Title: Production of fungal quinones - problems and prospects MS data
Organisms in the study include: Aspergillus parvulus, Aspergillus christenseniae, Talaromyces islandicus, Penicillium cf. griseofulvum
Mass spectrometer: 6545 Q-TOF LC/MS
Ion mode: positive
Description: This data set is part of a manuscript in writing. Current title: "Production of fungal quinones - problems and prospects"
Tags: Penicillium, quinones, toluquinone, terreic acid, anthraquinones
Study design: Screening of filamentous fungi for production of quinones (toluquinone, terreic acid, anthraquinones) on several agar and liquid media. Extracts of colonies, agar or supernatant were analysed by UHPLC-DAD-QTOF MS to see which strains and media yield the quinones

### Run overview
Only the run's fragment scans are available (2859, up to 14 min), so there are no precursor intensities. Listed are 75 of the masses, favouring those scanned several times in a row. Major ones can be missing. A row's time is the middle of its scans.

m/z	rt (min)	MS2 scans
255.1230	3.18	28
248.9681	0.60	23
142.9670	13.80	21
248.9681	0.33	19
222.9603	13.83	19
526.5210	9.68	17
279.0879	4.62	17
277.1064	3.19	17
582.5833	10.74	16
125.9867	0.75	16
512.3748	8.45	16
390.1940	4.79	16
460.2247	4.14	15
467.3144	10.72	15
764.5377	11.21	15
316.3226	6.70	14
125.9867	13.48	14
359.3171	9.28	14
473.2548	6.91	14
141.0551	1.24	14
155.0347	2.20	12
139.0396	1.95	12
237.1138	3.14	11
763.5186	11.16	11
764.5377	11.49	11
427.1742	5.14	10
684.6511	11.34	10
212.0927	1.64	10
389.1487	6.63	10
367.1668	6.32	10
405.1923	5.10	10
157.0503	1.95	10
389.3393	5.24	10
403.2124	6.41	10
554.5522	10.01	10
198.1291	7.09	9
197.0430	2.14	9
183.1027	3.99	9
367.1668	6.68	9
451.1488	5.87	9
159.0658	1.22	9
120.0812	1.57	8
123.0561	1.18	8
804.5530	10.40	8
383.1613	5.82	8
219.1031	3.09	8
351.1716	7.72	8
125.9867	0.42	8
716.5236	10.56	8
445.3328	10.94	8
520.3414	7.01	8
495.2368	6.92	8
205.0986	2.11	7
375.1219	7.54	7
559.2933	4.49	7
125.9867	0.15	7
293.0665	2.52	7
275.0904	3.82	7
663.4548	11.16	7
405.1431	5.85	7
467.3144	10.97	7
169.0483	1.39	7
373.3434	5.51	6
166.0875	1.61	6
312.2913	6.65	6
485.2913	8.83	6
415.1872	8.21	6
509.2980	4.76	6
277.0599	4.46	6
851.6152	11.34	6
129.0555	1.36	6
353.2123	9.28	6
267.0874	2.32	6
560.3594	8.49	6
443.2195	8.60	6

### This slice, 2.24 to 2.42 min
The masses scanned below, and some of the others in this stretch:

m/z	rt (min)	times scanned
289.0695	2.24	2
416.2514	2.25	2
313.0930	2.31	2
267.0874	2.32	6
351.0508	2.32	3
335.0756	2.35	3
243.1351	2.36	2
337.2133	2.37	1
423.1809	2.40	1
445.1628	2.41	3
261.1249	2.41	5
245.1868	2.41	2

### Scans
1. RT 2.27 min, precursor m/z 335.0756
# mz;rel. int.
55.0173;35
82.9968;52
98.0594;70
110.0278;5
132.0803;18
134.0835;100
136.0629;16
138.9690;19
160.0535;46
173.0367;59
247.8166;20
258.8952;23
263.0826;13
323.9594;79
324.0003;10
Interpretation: Ion formula probably C14H16NaO8+. This ion alone may not settle the call. Much of the strong signal is not assigned to this ion.

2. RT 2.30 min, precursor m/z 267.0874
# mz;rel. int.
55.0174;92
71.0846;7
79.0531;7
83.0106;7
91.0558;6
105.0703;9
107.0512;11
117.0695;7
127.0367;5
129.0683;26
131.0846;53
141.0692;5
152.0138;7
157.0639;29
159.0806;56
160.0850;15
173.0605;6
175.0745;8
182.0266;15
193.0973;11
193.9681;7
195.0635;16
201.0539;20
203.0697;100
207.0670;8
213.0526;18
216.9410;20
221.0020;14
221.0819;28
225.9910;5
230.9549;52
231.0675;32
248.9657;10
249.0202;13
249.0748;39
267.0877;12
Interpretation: Composition C13H15O6+; not identified further.
Peaks: 55.0174 C3H3O+; 71.0846 C5H11+ loss of C8H4O6; 79.0531 C6H7+ loss of C7H8O6; 105.0703 C8H9+ loss of C5H6O6; 117.0695 C9H9+ loss of C4H6O6; 129.0683 C10H9+ loss of C3H6O6; 131.0846 C10H11+ loss of C3H4O6; 141.0692 C11H9+ loss of C2H6O6; 157.0639 C11H9O+ loss of C2H6O5; 159.0806 C11H11O+ loss of C2H4O5; 173.0605 C11H9O2+ loss of C2H6O4; 175.0745 C11H11O2+ loss of C2H4O4; 195.0635 C10H11O4+ loss of C3H4O2; 201.0539 C12H9O3+; 203.0697 C12H11O3+ loss of CH2O2 + H2O; 213.0526 C13H9O3+ loss of 3 H2O; 249.0748 C13H13O5+ loss of H2O; 267.0877 precursor

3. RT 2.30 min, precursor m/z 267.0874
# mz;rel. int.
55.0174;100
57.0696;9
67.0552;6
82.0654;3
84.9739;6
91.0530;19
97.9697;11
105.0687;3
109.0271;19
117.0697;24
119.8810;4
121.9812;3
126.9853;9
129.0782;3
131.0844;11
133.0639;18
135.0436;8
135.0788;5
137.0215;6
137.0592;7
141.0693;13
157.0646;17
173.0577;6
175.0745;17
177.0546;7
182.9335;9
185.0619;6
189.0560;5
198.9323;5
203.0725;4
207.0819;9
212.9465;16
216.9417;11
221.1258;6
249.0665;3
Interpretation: Ion formula probably C13H15O6+.
Peaks: 55.0174 C3H3O+; 57.0696 C4H9+; 67.0552 C5H7+; 91.0530 C7H7+ loss of C6H8O6; 109.0271 C6H5O2+ loss of C7H10O4; 117.0697 C9H9+ loss of C4H6O6; 131.0844 C10H11+ loss of C3H4O6; 133.0639 C9H9O+ loss of C4H6O5; 135.0436 C8H7O2+ loss of C5H8O4; 135.0788 C9H11O+ loss of C4H4O5; 137.0592 C8H9O2+ loss of C5H6O4; 141.0693 C11H9+ loss of C2H6O6; 157.0646 C11H9O+ loss of C2H6O5; 175.0745 C11H11O2+ loss of C2H4O4; 177.0546 C10H9O3+ loss of C3H6O3

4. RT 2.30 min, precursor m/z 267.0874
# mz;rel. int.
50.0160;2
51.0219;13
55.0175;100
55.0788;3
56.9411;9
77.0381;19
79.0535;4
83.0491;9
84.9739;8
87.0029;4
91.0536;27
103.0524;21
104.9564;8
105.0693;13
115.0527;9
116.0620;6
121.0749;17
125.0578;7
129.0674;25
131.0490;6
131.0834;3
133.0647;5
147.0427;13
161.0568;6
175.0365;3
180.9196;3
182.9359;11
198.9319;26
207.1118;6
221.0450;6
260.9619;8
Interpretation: Ion formula probably C13H15O6+.
Peaks: 51.0219 C4H3+; 55.0175 C3H3O+; 77.0381 C6H5+ loss of C7H10O6; 79.0535 C6H7+ loss of C7H8O6; 83.0491 C5H7O+ loss of C8H8O5; 91.0536 C7H7+ loss of C6H8O6; 105.0693 C8H9+ loss of C5H6O6; 115.0527 C9H7+ loss of C4H8O6; 131.0490 C9H7O+ loss of C4H8O5; 133.0647 C9H9O+ loss of C4H6O5; 147.0427 C9H7O2+ loss of C4H8O4; 221.0450 C11H9O5+ loss of C2H6O

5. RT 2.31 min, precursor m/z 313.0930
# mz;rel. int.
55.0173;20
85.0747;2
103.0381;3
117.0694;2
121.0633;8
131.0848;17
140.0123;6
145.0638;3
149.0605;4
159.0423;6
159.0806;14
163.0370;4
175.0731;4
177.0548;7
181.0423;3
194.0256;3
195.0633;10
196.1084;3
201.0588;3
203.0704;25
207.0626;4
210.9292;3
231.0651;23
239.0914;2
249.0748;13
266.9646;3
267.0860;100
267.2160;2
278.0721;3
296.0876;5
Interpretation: Ion C14H17O8+, likely [M+H]+ of C14H16O8; structure open.
Ranked candidates for C14H16O8 [M+H]+: 1,3,5,7-Adamantanetetracarboxylic acid, O=C(O)C12CC3(C(=O)O)CC(C(=O)O)(C1)CC(C(=O)O)(C2)C3 (0.21); not listed (0.79)
Peaks: 55.0173 C3H3O+; 121.0633 C8H9O+ loss of C6H8O7; 131.0848 C10H11+ loss of C4H6O8; 159.0423 C10H7O2+ loss of C4H10O6; 159.0806 C11H11O+ loss of C3H6O7; 177.0548 C10H9O3+ loss of C4H8O5; 195.0633 C10H11O4+ loss of C4H6O4; 203.0704 C12H11O3+ loss of C2H6O5; 231.0651 C13H11O4+; 249.0748 C13H13O5+ loss of CH2O2 + H2O; 267.0860 C13H15O6+ loss of CH2O2

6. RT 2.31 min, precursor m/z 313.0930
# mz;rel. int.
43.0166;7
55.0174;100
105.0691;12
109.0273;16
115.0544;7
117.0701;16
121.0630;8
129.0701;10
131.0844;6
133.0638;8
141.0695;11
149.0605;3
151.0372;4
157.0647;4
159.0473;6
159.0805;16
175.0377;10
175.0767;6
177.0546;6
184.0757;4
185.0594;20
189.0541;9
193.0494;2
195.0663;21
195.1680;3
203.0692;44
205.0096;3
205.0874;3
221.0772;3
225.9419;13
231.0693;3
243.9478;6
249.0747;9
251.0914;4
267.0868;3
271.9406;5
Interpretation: Ion formula probably C14H17O8+.
Peaks: 43.0166 C2H3O+; 55.0174 C3H3O+; 105.0691 C8H9+; 109.0273 C6H5O2+; 115.0544 C9H7+ loss of C5H10O8; 117.0701 C9H9+ loss of C5H8O8; 129.0701 C10H9+ loss of C4H8O8; 131.0844 C10H11+ loss of C4H6O8; 133.0638 C9H9O+ loss of C5H8O7; 141.0695 C11H9+ loss of C3H8O8; 159.0805 C11H11O+ loss of C3H6O7; 175.0377 C10H7O3+ loss of C4H10O5; 177.0546 C10H9O3+ loss of C4H8O5; 185.0594 C12H9O2+; 189.0541 C11H9O3+ loss of C3H8O5; 203.0692 C12H11O3+ loss of C2H6O5; 249.0747 C13H13O5+ loss of CH2O2 + H2O

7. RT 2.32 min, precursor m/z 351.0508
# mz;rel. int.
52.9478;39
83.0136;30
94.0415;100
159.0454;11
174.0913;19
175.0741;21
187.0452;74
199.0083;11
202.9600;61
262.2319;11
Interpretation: Appears at about the same time as scan 5, and together they fit one molecule, C14H16O8, as [M+H]+ there and [M+K]+ here. Going by this scan only: Ranked ion formulas (unconfirmed): C11H15N2O9S+ 0.18. Small ions: 83.0136 C4H3O2+.

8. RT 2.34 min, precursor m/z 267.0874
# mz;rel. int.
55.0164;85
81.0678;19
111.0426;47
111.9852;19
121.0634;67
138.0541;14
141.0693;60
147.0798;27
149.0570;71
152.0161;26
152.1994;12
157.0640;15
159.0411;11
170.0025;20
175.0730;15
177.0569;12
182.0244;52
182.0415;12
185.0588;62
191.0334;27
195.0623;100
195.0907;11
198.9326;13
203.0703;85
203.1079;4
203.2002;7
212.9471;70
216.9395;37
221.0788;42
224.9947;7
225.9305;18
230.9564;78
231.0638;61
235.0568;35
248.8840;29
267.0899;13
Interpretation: Ion formula probably C13H15O6+.

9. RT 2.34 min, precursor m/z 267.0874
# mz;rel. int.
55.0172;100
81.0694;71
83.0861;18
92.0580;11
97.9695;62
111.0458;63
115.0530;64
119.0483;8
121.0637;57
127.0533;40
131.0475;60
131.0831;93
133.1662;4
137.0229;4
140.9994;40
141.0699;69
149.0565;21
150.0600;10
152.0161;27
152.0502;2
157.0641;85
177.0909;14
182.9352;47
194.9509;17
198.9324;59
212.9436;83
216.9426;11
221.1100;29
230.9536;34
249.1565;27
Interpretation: Ion formula probably C13H15O6+. Much of the strong signal is not assigned to this ion.

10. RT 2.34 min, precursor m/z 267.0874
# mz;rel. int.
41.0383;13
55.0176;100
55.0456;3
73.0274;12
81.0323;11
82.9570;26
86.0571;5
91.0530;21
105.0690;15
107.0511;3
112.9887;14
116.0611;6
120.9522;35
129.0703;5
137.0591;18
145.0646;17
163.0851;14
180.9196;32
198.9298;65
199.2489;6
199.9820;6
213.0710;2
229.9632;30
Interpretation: Ion formula probably C13H15O6+. Much of the strong signal is not assigned to this ion.

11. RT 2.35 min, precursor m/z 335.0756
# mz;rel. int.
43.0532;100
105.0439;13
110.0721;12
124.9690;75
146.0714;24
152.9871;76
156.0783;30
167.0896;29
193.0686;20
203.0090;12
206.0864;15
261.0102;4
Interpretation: Elutes with scan 5, and the two masses fit one molecule, C14H16O8, as [M+H]+ there and [M+Na]+ here. That would make the ion C14H16NaO8+.

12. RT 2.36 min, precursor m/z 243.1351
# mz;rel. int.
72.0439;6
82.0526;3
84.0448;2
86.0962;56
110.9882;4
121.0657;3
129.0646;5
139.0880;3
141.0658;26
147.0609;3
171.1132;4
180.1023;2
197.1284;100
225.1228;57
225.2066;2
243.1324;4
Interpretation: Ion C11H19N2O4+, likely [M+H]+ of C11H18N2O4; structure open.
Ranked candidates for C11H18N2O4 [M+H]+: 3-(5-butan-2-yl-3,6-dioxopiperazin-2-yl)propanoic acid, CCC(C)C1NC(=O)C(CCC(=O)O)NC1=O (0.07); PyroglutamylIsoleucine, CCC(C)C(NC(=O)C1CCC(=O)N1)C(=O)O (0.06); Pyroglutamylleucine, CC(C)CC(NC(=O)C1CCC(=O)N1)C(=O)O (0.05); not listed (0.82)
Peaks: 72.0439 C3H6NO+ loss of C8H13NO3; 86.0962 C5H12N+ loss of C6H7NO4; 129.0646 C5H9N2O2+ loss of C6H10O2; 141.0658 C6H9N2O2+ loss of C5H10O2; 197.1284 C10H17N2O2+ loss of CH2O2; 225.1228 C11H17N2O3+ loss of H2O; 243.1324 precursor

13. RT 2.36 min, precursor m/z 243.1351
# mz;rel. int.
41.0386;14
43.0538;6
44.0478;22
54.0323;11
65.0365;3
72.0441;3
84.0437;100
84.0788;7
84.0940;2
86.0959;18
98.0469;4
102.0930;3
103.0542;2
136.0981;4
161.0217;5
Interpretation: Ion formula probably C11H19N2O4+.
Ranked candidates: Pyroglutamylleucine, CC(C)CC(NC(=O)C1CCC(=O)N1)C(=O)O as [M+H]+ (0.15); CC(C)CC1NC(=O)C(CCC(=O)O)NC1=O as [M+H]+ (0.04); Glu-Leu, CC(C)CC(NC(=O)C(N)CCC(=O)O)C(=O)O as [M+H-H2O]+ (0.03); not listed (0.78)
Peaks: 41.0386 C3H5+; 43.0538 C3H7+; 84.0437 C4H6NO+ loss of C7H13NO3; 86.0959 C5H12N+ loss of C6H7NO4

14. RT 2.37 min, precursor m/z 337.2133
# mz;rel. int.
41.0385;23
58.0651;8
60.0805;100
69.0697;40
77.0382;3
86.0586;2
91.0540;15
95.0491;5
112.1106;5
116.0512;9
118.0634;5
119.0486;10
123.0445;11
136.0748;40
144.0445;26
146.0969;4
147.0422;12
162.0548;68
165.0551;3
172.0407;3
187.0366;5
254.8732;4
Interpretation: Ion formula probably C18H29N2O4+.
Peaks: 41.0385 C3H5+; 58.0651 C3H8N+; 60.0805 C3H10N+; 69.0697 C5H9+; 91.0540 C7H7+; 95.0491 C6H7O+; 112.1106 C7H14N+; 119.0486 C8H7O+; 123.0445 C7H7O2+; 136.0748 C8H10NO+; 144.0445 C9H6NO+; 146.0969 C10H12N+ loss of C8H17NO4; 162.0548 C9H8NO2+ loss of C9H21NO2

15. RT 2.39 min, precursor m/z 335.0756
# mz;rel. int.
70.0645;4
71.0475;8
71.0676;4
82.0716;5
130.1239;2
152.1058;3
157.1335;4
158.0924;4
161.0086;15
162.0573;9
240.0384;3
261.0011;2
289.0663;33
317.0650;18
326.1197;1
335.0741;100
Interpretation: Comes out with scan 5, and together they fit one molecule, C14H16O8, as [M+H]+ there and [M+Na]+ here. Without that clue: Losses from the precursor: CH2O2 to 289.0663. Small ions: 70.0645 C4H8N+.

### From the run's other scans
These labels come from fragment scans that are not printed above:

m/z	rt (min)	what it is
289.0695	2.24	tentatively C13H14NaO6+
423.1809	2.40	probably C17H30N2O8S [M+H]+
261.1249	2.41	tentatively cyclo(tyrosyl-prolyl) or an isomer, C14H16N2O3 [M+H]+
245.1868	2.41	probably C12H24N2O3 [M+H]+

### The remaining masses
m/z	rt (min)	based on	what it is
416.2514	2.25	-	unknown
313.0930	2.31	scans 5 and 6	probably C14H16O8 [M+H]+
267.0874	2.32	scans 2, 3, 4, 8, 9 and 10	C13H15O6+
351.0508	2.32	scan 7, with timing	probably [M+K]+ of the molecule that gives 313.0930 (C14H16O8)
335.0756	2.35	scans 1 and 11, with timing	probably [M+Na]+ of the molecule that gives 313.0930 (C14H16O8)
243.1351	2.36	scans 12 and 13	probably C11H18N2O4 [M+H]+
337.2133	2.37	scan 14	tentatively C18H29N2O4+
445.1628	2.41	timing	probably [M+Na]+ of the molecule that gives 423.1809 (C17H30N2O8S)

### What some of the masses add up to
- At 2.31 min, 3 masses probably come from one molecule, C14H16O8: 313.0930 [M+H]+, 335.0756 [M+Na]+ and 351.0508 [M+K]+.
- At 2.40 min, 2 masses probably come from one molecule, C17H30N2O8S: 423.1809 [M+H]+ and 445.1628 [M+Na]+.